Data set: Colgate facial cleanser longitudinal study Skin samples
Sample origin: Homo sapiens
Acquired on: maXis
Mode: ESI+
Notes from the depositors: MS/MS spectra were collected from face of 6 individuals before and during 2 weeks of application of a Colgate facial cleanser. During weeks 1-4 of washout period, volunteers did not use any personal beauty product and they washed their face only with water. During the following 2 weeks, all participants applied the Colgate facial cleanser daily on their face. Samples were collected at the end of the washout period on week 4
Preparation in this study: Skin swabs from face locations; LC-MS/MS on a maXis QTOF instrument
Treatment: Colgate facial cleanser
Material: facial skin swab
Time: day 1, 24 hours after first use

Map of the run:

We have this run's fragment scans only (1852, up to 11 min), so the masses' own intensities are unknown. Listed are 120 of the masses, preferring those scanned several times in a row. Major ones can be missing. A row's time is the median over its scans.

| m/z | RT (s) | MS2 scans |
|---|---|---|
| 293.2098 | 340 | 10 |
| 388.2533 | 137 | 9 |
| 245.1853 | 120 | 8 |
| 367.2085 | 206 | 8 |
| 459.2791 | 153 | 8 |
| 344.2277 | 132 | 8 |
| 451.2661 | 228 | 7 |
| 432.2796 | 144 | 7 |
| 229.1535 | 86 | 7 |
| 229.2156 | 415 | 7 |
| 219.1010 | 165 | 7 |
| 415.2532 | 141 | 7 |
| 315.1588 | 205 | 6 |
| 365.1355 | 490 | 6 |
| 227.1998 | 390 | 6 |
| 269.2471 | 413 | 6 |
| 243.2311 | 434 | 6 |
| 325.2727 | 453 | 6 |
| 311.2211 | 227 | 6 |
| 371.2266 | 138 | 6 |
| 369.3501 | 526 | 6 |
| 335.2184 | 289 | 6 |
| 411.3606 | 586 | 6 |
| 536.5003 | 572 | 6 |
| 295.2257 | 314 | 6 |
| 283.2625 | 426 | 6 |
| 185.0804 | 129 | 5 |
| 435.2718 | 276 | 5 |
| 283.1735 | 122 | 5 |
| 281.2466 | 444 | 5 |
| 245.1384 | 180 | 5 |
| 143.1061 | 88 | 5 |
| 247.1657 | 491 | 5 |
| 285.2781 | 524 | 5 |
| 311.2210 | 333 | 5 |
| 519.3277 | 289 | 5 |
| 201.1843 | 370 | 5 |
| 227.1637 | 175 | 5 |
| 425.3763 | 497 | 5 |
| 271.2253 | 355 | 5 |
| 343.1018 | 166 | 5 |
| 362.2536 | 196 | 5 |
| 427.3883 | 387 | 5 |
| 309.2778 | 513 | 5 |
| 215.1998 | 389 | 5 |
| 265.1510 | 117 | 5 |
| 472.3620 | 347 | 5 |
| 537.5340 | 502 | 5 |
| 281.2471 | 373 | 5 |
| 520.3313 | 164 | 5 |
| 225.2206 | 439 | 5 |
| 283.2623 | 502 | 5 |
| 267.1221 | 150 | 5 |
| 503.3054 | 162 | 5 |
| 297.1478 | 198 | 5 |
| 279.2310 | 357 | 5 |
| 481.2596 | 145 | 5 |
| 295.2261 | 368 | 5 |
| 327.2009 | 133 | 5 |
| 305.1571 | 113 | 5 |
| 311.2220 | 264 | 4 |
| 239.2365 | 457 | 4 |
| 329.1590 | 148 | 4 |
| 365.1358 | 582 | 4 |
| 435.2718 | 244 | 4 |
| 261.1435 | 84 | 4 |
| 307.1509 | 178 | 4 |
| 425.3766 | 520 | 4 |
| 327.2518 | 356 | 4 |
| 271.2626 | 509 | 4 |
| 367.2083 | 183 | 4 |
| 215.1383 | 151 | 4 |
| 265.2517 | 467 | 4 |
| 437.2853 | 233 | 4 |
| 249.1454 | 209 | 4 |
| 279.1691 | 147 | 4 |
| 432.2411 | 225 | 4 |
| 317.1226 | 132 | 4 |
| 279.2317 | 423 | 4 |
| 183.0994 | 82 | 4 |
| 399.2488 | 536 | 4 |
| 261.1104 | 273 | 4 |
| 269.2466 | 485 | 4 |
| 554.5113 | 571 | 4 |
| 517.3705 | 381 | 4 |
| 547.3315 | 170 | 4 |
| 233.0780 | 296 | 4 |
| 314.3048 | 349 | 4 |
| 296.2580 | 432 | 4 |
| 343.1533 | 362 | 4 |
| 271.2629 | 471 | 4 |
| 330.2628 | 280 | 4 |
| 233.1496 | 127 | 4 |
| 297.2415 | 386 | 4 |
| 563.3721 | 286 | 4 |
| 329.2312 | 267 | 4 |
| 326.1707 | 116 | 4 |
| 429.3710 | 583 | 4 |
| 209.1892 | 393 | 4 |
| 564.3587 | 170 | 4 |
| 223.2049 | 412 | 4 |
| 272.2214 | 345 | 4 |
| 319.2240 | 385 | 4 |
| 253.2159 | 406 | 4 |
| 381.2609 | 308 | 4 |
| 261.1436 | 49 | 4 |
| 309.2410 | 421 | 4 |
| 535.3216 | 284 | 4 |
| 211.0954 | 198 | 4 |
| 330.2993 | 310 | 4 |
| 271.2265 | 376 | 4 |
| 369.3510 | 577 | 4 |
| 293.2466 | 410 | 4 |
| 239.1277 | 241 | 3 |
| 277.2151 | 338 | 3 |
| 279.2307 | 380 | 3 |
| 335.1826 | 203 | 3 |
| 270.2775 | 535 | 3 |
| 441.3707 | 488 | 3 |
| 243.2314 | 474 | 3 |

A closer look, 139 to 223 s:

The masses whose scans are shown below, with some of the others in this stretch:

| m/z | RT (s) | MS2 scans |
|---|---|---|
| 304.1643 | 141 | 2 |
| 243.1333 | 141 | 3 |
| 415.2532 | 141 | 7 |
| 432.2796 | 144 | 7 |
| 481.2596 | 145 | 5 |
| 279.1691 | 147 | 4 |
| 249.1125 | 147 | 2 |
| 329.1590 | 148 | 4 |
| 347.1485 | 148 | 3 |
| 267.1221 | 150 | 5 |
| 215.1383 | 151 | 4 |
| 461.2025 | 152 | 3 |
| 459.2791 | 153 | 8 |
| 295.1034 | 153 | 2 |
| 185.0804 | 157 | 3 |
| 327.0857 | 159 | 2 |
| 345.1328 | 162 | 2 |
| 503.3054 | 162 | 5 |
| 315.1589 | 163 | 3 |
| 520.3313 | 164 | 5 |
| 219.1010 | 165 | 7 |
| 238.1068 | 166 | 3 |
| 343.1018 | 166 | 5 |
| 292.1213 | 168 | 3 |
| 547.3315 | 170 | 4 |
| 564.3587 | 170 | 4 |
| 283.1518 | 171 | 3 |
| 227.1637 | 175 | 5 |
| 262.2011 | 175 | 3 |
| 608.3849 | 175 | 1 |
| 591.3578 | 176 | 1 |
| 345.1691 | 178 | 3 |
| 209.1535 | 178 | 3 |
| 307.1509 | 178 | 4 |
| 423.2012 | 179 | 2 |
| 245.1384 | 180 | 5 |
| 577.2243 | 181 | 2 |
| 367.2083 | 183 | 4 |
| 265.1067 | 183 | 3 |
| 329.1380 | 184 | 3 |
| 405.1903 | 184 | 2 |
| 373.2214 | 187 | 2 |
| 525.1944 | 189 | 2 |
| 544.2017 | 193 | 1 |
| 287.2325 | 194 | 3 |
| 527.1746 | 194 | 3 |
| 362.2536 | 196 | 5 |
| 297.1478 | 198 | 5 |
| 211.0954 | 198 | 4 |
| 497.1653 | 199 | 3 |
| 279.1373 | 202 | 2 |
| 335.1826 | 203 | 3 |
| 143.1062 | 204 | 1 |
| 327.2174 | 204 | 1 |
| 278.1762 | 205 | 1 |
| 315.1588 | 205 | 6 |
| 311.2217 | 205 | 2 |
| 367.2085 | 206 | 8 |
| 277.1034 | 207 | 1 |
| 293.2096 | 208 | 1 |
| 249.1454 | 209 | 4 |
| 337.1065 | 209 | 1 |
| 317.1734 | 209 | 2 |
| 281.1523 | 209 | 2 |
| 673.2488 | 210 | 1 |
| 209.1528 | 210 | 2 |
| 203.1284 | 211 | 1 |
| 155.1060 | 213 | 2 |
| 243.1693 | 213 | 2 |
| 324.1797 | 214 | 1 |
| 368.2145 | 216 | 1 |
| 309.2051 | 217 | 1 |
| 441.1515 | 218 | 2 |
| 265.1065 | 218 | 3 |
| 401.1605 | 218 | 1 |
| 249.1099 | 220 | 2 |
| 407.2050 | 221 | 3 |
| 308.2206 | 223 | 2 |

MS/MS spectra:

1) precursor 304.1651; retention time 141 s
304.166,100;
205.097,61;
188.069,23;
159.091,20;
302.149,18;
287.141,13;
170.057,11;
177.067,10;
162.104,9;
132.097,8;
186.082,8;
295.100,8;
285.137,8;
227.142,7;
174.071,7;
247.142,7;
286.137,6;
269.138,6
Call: C16H22N3O3+; most likely C16H21N3O3 as [M+H]+. No structure assigned.
Peak assignments:
159.091: C10H11N2+
188.069: C11H10NO2+
205.097: C11H13N2O2+ (loss of C5H9NO)
247.142: C14H19N2O2+ (loss of C2H3NO)
304.166: C16H22N3O3+ (precursor)
Candidates for C16H21N3O3 [M+H]+, with the chance of each:
Val-trp, CC(C)C(N)C(=O)NC(Cc1c[nH]c2ccccc12)C(=O)O (0.43)
2-(2-aminopentanoylamino)-3-(1H-indol-3-yl)propanoic acid, CCCC(N)C(=O)NC(Cc1c[nH]c2ccccc12)C(=O)O (0.05)
not listed (0.52)

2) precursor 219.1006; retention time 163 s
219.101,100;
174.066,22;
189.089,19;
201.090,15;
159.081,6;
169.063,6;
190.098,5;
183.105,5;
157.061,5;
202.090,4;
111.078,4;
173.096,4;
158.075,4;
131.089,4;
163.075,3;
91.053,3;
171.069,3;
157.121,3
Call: The ion is C13H15O3+.
Peak assignments:
91.053: C7H7+
159.081: C11H11O+ (loss of C2H4O2)
163.075: C10H11O2+ (loss of C3H4O)
169.063: C12H9O+
173.096: C12H13O+ (loss of CH2O2)
189.089: C12H13O2+ (loss of CH2O)
201.090: C13H13O2+ (loss of H2O)
219.101: C13H15O3+ (precursor)

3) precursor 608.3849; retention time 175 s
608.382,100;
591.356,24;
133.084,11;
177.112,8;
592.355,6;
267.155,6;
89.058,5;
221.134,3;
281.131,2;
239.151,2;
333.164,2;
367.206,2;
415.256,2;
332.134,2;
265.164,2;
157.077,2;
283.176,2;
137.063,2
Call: The ion is C26H58NO14+. Class: Organooxygen compounds.
Peak assignments:
177.112: C8H17O4+
221.134: C17H17+
265.164: C12H25O6+
281.131: C22H17+
283.176: C12H27O7+
332.134: C14H22NO8+
415.256: C18H39O10+
591.356: C26H55O14+ (loss of NH3)
592.355: C25H54NO14+ (loss of CH4)
608.382: C26H58NO14+ (precursor)

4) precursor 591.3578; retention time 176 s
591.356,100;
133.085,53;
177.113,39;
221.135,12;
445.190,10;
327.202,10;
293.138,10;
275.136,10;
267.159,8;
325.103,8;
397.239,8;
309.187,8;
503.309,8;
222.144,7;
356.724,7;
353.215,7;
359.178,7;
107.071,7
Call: [M+H]+ of C26H54O14, probably HO-PEG13-OH, OCCOCCOCCOCCOCCOCCOCCOCCOCCOCCOCCOCCOCCO.
Peak assignments:
107.071: C4H11O3+ (piece *OCCOCCO)
133.085: C6H13O3+ (piece *CCOCCOCCO)
177.113: C8H17O4+ (piece *CCOCCOCCOCCO)
267.159: C15H23O4+
293.138: C16H21O5+
309.187: C21H25O2+
327.202: C14H31O8+ (piece *OCCOCCOCCOCCOCCOCCOCCO)
353.215: C16H33O8+ (piece *CCOCCOCCOCCOCCOCCOCCOCCO)
503.309: C22H47O12+ (piece *OCCOCCOCCOCCOCCOCCOCCOCCOCCOCCOCCO)
591.356: C26H55O14+ (precursor)
Candidates for C26H54O14 [M+H]+, with the chance of each:
HO-PEG13-OH, OCCOCCOCCOCCOCCOCCOCCOCCOCCOCCOCCOCCOCCO (0.83)
not listed (0.17)

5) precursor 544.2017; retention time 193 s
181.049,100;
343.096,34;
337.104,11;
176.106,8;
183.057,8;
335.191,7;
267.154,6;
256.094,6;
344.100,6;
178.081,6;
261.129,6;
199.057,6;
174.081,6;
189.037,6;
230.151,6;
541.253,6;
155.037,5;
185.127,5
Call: C24H34NO13+; most likely C24H30O13 as [M+NH4]+. No structure assigned.
Peak assignments:
176.106: C11H14NO+
181.049: C9H9O4+
189.037: C7H9O6+
261.129: C19H17O+
Candidates for C24H30O13 [M+NH4]+, with the chance of each:
COc1cc(C(=O)OCC2OC(Oc3cc(OC)c(OC)c(OC)c3)C(O)C(O)C2O)cc(OC)c1O (0.20)
not listed (0.80)

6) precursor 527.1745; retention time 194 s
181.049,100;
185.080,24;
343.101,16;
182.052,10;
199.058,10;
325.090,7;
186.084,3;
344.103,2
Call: Comes out with scan 5, and the two masses fit one molecule, C24H30O13, as [M+NH4]+ there and [M+H]+ here. [M+H]+ of C24H30O13; a weak lead is COc1cc(C(=O)OCC2OC(Oc3cc(OC)c(OC)c(OC)c3)C(O)C(O)C2O)cc(OC)c1O or something close to it.
Peak assignments:
181.049: C9H9O4+
185.080: C9H13O4+
199.058: C9H11O5+
325.090: C15H17O8+
343.101: C15H19O9+
Candidates for C24H30O13 [M+H]+, with the chance of each:
COc1cc(C(=O)OCC2OC(Oc3cc(OC)c(OC)c(OC)c3)C(O)C(O)C2O)cc(OC)c1O (0.12)
COc1cc(OC)c(OC2OC(COC(=O)c3cc(OC)c(O)c(OC)c3)C(O)C(O)C2O)c(OC)c1 (in silico) (0.04)
not listed (0.84)

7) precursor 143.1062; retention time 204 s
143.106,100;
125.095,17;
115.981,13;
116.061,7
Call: C8H15O2+; most likely C8H14O2 as [M+H]+. No structure assigned.

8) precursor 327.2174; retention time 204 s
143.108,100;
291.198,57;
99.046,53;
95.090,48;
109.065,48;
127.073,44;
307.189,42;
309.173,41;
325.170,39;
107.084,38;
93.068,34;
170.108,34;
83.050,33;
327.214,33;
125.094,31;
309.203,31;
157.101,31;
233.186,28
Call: Ion formula probably C18H31O5+. This scan alone may not settle the call. Much of the strong signal is not assigned to this ion.

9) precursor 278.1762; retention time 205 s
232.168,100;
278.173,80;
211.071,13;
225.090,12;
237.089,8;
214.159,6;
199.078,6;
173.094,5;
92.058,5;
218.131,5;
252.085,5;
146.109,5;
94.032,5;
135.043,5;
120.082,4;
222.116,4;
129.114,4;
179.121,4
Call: Ion formula probably C16H24NO3+. This scan alone may not settle the call.
Peak assignments:
135.043: C8H7O2+
214.159: C15H20N+ (loss of CH2O2 + H2O)
232.168: C15H22NO+ (loss of CH2O2)
278.173: C16H24NO3+ (precursor)

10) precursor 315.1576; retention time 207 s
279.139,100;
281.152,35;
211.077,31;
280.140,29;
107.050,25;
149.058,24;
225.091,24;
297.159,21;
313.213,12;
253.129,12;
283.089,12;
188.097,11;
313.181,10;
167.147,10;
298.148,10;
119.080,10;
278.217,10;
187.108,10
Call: C19H23O4+; most likely C19H22O4 as [M+H]+. No structure assigned.

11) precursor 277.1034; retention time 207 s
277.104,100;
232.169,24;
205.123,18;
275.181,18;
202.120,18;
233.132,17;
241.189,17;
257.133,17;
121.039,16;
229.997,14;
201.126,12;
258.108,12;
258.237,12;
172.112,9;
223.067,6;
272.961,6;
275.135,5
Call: Ion formula probably C13H18NaO5+. This scan alone may not settle the call.

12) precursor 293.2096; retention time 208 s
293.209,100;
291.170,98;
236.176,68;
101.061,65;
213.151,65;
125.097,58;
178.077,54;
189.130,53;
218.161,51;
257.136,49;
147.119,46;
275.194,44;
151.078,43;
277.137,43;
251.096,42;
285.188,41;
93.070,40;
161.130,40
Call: Ion formula probably C18H29O3+. This scan alone may not settle the call. Much of the strong signal is not assigned to this ion.

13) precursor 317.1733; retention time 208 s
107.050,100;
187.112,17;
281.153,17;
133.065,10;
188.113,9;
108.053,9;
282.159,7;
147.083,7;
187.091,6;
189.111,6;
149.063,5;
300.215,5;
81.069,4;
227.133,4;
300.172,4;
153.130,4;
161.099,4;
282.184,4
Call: C19H25O4+; most likely C19H24O4 as [M+H]+. No structure assigned.
Peak assignments:
81.069: C6H9+
107.050: C7H7O+
133.065: C9H9O+
187.112: C13H15O+
189.111: C9H17O4+
281.153: C19H21O2+ (loss of 2 H2O)

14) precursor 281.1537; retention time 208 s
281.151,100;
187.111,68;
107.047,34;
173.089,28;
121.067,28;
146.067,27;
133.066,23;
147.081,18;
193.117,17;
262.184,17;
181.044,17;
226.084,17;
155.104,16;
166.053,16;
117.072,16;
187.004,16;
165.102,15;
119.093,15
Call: Ion formula probably C19H21O2+. Much of the strong signal is not assigned to this ion.

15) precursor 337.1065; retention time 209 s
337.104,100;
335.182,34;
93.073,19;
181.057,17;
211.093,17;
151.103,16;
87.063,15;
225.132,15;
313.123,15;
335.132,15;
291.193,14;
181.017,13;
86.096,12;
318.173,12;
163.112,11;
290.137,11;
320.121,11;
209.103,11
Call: Small ions: 163.112 C11H15O+, 86.096 C5H12N+. Commonly read as 86.096 (leucine or isoleucine immonium), though other structures fit.

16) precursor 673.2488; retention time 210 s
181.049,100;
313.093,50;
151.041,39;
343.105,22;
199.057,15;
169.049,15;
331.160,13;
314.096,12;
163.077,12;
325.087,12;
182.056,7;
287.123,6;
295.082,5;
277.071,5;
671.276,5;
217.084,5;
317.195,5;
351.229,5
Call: C34H41O14+; most likely C34H40O14 as [M+H]+. No structure assigned.
Peak assignments:
169.049: C8H9O4+
181.049: C9H9O4+
277.071: C14H13O6+
295.082: C14H15O7+
313.093: C14H17O8+
317.195: C16H29O6+
325.087: C22H13O3+
331.160: C12H27O10+
351.229: C24H31O2+

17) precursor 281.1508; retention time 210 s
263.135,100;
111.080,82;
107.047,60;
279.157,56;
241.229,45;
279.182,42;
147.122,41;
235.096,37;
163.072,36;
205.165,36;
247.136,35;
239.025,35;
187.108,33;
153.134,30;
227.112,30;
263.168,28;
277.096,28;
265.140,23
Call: Ion formula probably C19H21O2+. This scan alone may not settle the call. Much of the strong signal is not assigned to this ion.

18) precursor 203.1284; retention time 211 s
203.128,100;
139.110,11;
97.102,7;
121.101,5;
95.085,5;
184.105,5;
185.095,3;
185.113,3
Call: C10H19O4+; most likely C10H18O4 as [M+H]+. No structure assigned.
Peak assignments:
95.085: C7H11+
97.102: C7H13+
121.101: C9H13+
139.110: C9H15O+ (loss of CH2O2 + H2O)
203.128: C10H19O4+ (precursor)
Candidates for C10H18O4 [M+H]+, with the chance of each:
Sebacic acid, O=C(O)CCCCCCCCC(=O)O (0.21)
not listed (0.79)

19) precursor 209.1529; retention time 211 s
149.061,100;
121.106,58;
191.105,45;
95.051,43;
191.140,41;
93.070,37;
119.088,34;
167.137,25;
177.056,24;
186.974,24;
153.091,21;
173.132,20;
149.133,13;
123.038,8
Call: Ion formula probably C13H21O2+.

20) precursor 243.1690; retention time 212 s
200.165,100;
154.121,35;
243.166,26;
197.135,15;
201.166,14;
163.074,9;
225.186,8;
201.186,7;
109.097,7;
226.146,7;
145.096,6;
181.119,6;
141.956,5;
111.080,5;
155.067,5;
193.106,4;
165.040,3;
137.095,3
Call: Ion formula probably C12H23N2O3+. This scan alone may not settle the call.
Peak assignments:
111.080: C7H11O+
145.096: C6H13N2O2+ (loss of C6H10O)
200.165: C11H22NO2+ (loss of HNCO)

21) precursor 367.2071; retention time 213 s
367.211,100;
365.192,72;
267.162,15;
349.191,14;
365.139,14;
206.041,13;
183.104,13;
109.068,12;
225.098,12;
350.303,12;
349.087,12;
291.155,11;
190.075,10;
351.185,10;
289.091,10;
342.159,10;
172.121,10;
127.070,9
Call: Ion formula probably C18H32NaO6+. This scan alone may not settle the call.

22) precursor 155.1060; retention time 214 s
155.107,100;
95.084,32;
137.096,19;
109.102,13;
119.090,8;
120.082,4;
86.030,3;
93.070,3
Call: Neutral losses: H2O to 137.096. Small ions: 109.102 C8H13+, 93.070 C7H9+.

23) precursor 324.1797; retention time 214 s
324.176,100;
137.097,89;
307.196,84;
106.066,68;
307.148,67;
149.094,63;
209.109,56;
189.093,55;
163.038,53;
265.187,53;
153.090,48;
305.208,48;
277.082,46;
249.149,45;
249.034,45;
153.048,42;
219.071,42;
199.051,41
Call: Neutral losses: C2H5NO2 to 249.149. Small ions: 137.097 C9H13O+.

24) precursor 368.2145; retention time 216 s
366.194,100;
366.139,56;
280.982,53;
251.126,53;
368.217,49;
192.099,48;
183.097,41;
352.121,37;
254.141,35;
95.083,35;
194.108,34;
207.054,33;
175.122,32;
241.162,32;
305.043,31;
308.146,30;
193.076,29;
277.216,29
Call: Ion formula probably C20H31O6+. What was isolated is the M+1 isotope of that ion.

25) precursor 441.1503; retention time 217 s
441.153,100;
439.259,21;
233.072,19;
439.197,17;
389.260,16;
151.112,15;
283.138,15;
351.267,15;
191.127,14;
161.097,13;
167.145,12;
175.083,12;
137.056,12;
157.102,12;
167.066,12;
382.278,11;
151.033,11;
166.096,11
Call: Ion formula probably C22H26NaO8+. This scan alone may not settle the call.

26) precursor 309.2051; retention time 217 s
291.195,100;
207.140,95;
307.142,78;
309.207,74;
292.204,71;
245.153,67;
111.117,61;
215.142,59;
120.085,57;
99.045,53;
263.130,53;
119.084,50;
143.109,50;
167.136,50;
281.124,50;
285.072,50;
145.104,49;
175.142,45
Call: Ion formula probably C18H29O4+.

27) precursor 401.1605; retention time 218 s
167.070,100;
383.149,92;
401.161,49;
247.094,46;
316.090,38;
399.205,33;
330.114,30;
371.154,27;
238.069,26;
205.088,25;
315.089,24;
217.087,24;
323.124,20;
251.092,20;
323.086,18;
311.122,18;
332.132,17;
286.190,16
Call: Ion formula probably C22H25O7+. Much of the strong signal is not assigned to this ion.

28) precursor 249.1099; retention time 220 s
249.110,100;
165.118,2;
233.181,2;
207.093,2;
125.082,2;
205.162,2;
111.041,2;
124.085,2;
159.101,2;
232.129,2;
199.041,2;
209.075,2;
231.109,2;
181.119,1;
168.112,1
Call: Ion formula probably C12H18NaO4+. This scan alone may not settle the call.

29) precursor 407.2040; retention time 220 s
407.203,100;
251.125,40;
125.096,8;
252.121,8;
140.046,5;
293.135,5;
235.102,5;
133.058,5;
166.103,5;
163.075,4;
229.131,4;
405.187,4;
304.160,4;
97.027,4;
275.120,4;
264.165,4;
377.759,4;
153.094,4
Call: Ion formula probably C22H31O7+. This scan alone may not settle the call.

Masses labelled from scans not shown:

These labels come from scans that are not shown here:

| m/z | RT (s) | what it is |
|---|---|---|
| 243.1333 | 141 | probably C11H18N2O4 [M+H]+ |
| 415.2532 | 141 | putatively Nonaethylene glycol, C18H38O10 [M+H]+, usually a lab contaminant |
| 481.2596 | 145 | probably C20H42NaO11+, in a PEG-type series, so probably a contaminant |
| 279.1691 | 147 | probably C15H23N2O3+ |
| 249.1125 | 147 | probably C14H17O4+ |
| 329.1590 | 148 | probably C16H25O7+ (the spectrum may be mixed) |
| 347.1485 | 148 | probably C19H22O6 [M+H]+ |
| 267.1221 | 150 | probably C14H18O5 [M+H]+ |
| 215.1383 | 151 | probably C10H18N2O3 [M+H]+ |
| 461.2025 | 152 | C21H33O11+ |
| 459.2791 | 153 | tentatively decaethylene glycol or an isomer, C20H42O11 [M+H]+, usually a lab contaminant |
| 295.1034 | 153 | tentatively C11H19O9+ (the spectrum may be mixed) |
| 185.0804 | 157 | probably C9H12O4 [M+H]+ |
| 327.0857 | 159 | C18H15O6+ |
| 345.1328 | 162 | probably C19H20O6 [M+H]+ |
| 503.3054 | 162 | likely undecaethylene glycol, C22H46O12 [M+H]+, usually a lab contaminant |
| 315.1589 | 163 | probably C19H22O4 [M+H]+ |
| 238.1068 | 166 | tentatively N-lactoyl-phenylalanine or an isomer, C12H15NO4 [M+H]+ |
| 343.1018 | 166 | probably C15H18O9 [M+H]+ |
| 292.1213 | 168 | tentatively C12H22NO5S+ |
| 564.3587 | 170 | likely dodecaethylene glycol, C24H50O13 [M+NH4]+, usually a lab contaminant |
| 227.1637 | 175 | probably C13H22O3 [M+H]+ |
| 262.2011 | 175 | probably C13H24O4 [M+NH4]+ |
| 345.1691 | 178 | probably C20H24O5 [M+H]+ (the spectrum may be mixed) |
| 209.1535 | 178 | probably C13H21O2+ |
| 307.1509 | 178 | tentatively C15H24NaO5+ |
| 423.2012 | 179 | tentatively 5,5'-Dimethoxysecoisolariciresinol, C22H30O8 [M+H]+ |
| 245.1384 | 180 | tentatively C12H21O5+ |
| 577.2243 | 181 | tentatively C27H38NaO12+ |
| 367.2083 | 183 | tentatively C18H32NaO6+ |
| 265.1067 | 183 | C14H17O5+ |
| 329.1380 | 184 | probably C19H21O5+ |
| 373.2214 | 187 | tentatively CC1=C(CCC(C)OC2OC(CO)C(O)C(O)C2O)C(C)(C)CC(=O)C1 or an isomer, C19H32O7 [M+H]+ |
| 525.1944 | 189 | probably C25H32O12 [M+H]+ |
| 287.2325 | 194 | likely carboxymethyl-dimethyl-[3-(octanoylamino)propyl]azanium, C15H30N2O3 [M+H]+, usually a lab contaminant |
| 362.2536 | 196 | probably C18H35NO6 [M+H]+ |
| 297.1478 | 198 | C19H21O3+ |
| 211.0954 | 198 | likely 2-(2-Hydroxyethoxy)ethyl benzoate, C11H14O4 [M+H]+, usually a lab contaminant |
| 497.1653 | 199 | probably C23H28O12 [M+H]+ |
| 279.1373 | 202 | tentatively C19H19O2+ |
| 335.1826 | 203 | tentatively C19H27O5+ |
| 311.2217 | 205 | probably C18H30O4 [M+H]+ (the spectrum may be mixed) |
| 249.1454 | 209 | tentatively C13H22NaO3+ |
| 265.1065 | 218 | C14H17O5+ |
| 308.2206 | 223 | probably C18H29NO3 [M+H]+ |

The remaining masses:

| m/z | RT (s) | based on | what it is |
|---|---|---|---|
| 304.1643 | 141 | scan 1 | probably C16H21N3O3 [M+H]+ |
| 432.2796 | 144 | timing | probably [M+NH4]+ of the molecule that gives 415.2532 (putatively Nonaethylene glycol), usually a lab contaminant |
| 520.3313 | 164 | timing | probably [M+NH4]+ of the molecule that gives 503.3054 (likely undecaethylene glycol), usually a lab contaminant |
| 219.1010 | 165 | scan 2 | C13H15O3+ |
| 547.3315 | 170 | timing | probably [M+H]+ of the molecule that gives 564.3587 (likely dodecaethylene glycol), usually a lab contaminant |
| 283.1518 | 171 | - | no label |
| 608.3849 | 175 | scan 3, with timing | probably [M+NH4]+ of the molecule that gives 591.3578 (likely HO-PEG13-OH), usually a lab contaminant |
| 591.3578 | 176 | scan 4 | likely HO-PEG13-OH, C26H54O14 [M+H]+, usually a lab contaminant |
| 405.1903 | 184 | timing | probably [M+H-H2O]+ of the molecule that gives 423.2012 (tentatively 5,5'-Dimethoxysecoisolariciresinol) |
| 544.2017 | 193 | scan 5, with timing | probably [M+NH4]+ of the molecule that gives 527.1746 (C24H30O13) |
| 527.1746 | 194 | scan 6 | tentatively COc1cc(C(=O)OCC2OC(Oc3cc(OC)c(OC)c(OC)c3)C(O)C(O)C2O)cc(OC)c1O or an isomer, C24H30O13 [M+H]+ |
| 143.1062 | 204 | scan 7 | probably C8H14O2 [M+H]+ |
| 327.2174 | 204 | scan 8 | tentatively C18H31O5+ (the spectrum may be mixed) |
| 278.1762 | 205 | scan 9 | tentatively C16H24NO3+ |
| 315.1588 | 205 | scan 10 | probably C19H22O4 [M+H]+ |
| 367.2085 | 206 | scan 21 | tentatively C18H32NaO6+ |
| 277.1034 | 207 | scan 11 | tentatively C13H18NaO5+ |
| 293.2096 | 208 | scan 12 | tentatively C18H29O3+ (the spectrum may be mixed) |
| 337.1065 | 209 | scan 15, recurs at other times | no label (perhaps background, or a peak's tail) |
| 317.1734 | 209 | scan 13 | probably C19H24O4 [M+H]+ |
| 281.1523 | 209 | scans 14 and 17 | tentatively C19H21O2+ (the spectrum may be mixed) |
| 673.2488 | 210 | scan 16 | probably C34H40O14 [M+H]+ |
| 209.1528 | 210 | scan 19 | tentatively C13H21O2+ |
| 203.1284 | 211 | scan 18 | probably C10H18O4 [M+H]+ |
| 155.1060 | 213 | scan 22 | no label |
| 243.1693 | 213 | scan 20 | tentatively C12H23N2O3+ |
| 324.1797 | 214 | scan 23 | no label |
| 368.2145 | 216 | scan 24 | perhaps an isotope peak of C20H31O6+ |
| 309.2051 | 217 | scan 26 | tentatively C18H29O4+ |
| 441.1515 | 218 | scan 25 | tentatively C22H26NaO8+ |
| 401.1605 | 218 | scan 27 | tentatively C22H25O7+ (the spectrum may be mixed) |
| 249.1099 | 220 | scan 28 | tentatively C12H18NaO4+ |
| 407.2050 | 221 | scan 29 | tentatively C22H31O7+ |

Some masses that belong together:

- At 141 s, 2 masses probably come from one molecule, putatively Nonaethylene glycol (C18H38O10), usually a lab contaminant: 415.2532 [M+H]+ and 432.2796 [M+NH4]+.
- At 162 s, 2 masses probably come from one molecule, likely undecaethylene glycol (C22H46O12), usually a lab contaminant: 503.3054 [M+H]+ and 520.3313 [M+NH4]+.
- At 170 s, 2 masses probably come from one molecule, likely dodecaethylene glycol (C24H50O13), usually a lab contaminant: 564.3587 [M+NH4]+ and 547.3315 [M+H]+.
- At 176 s, 2 masses probably come from one molecule, likely HO-PEG13-OH (C26H54O14), usually a lab contaminant: 591.3578 [M+H]+ and 608.3849 [M+NH4]+.
- At 179 s, 2 masses probably come from one molecule, tentatively 5,5'-Dimethoxysecoisolariciresinol (C22H30O8): 423.2012 [M+H]+ and 405.1903 [M+H-H2O]+.
- At 194 s, 2 masses probably come from one molecule, tentatively COc1cc(C(=O)OCC2OC(Oc3cc(OC)c(OC)c(OC)c3)C(O)C(O)C2O)cc(OC)c1O or an isomer (C24H30O13): 527.1746 [M+H]+ and 544.2017 [M+NH4]+.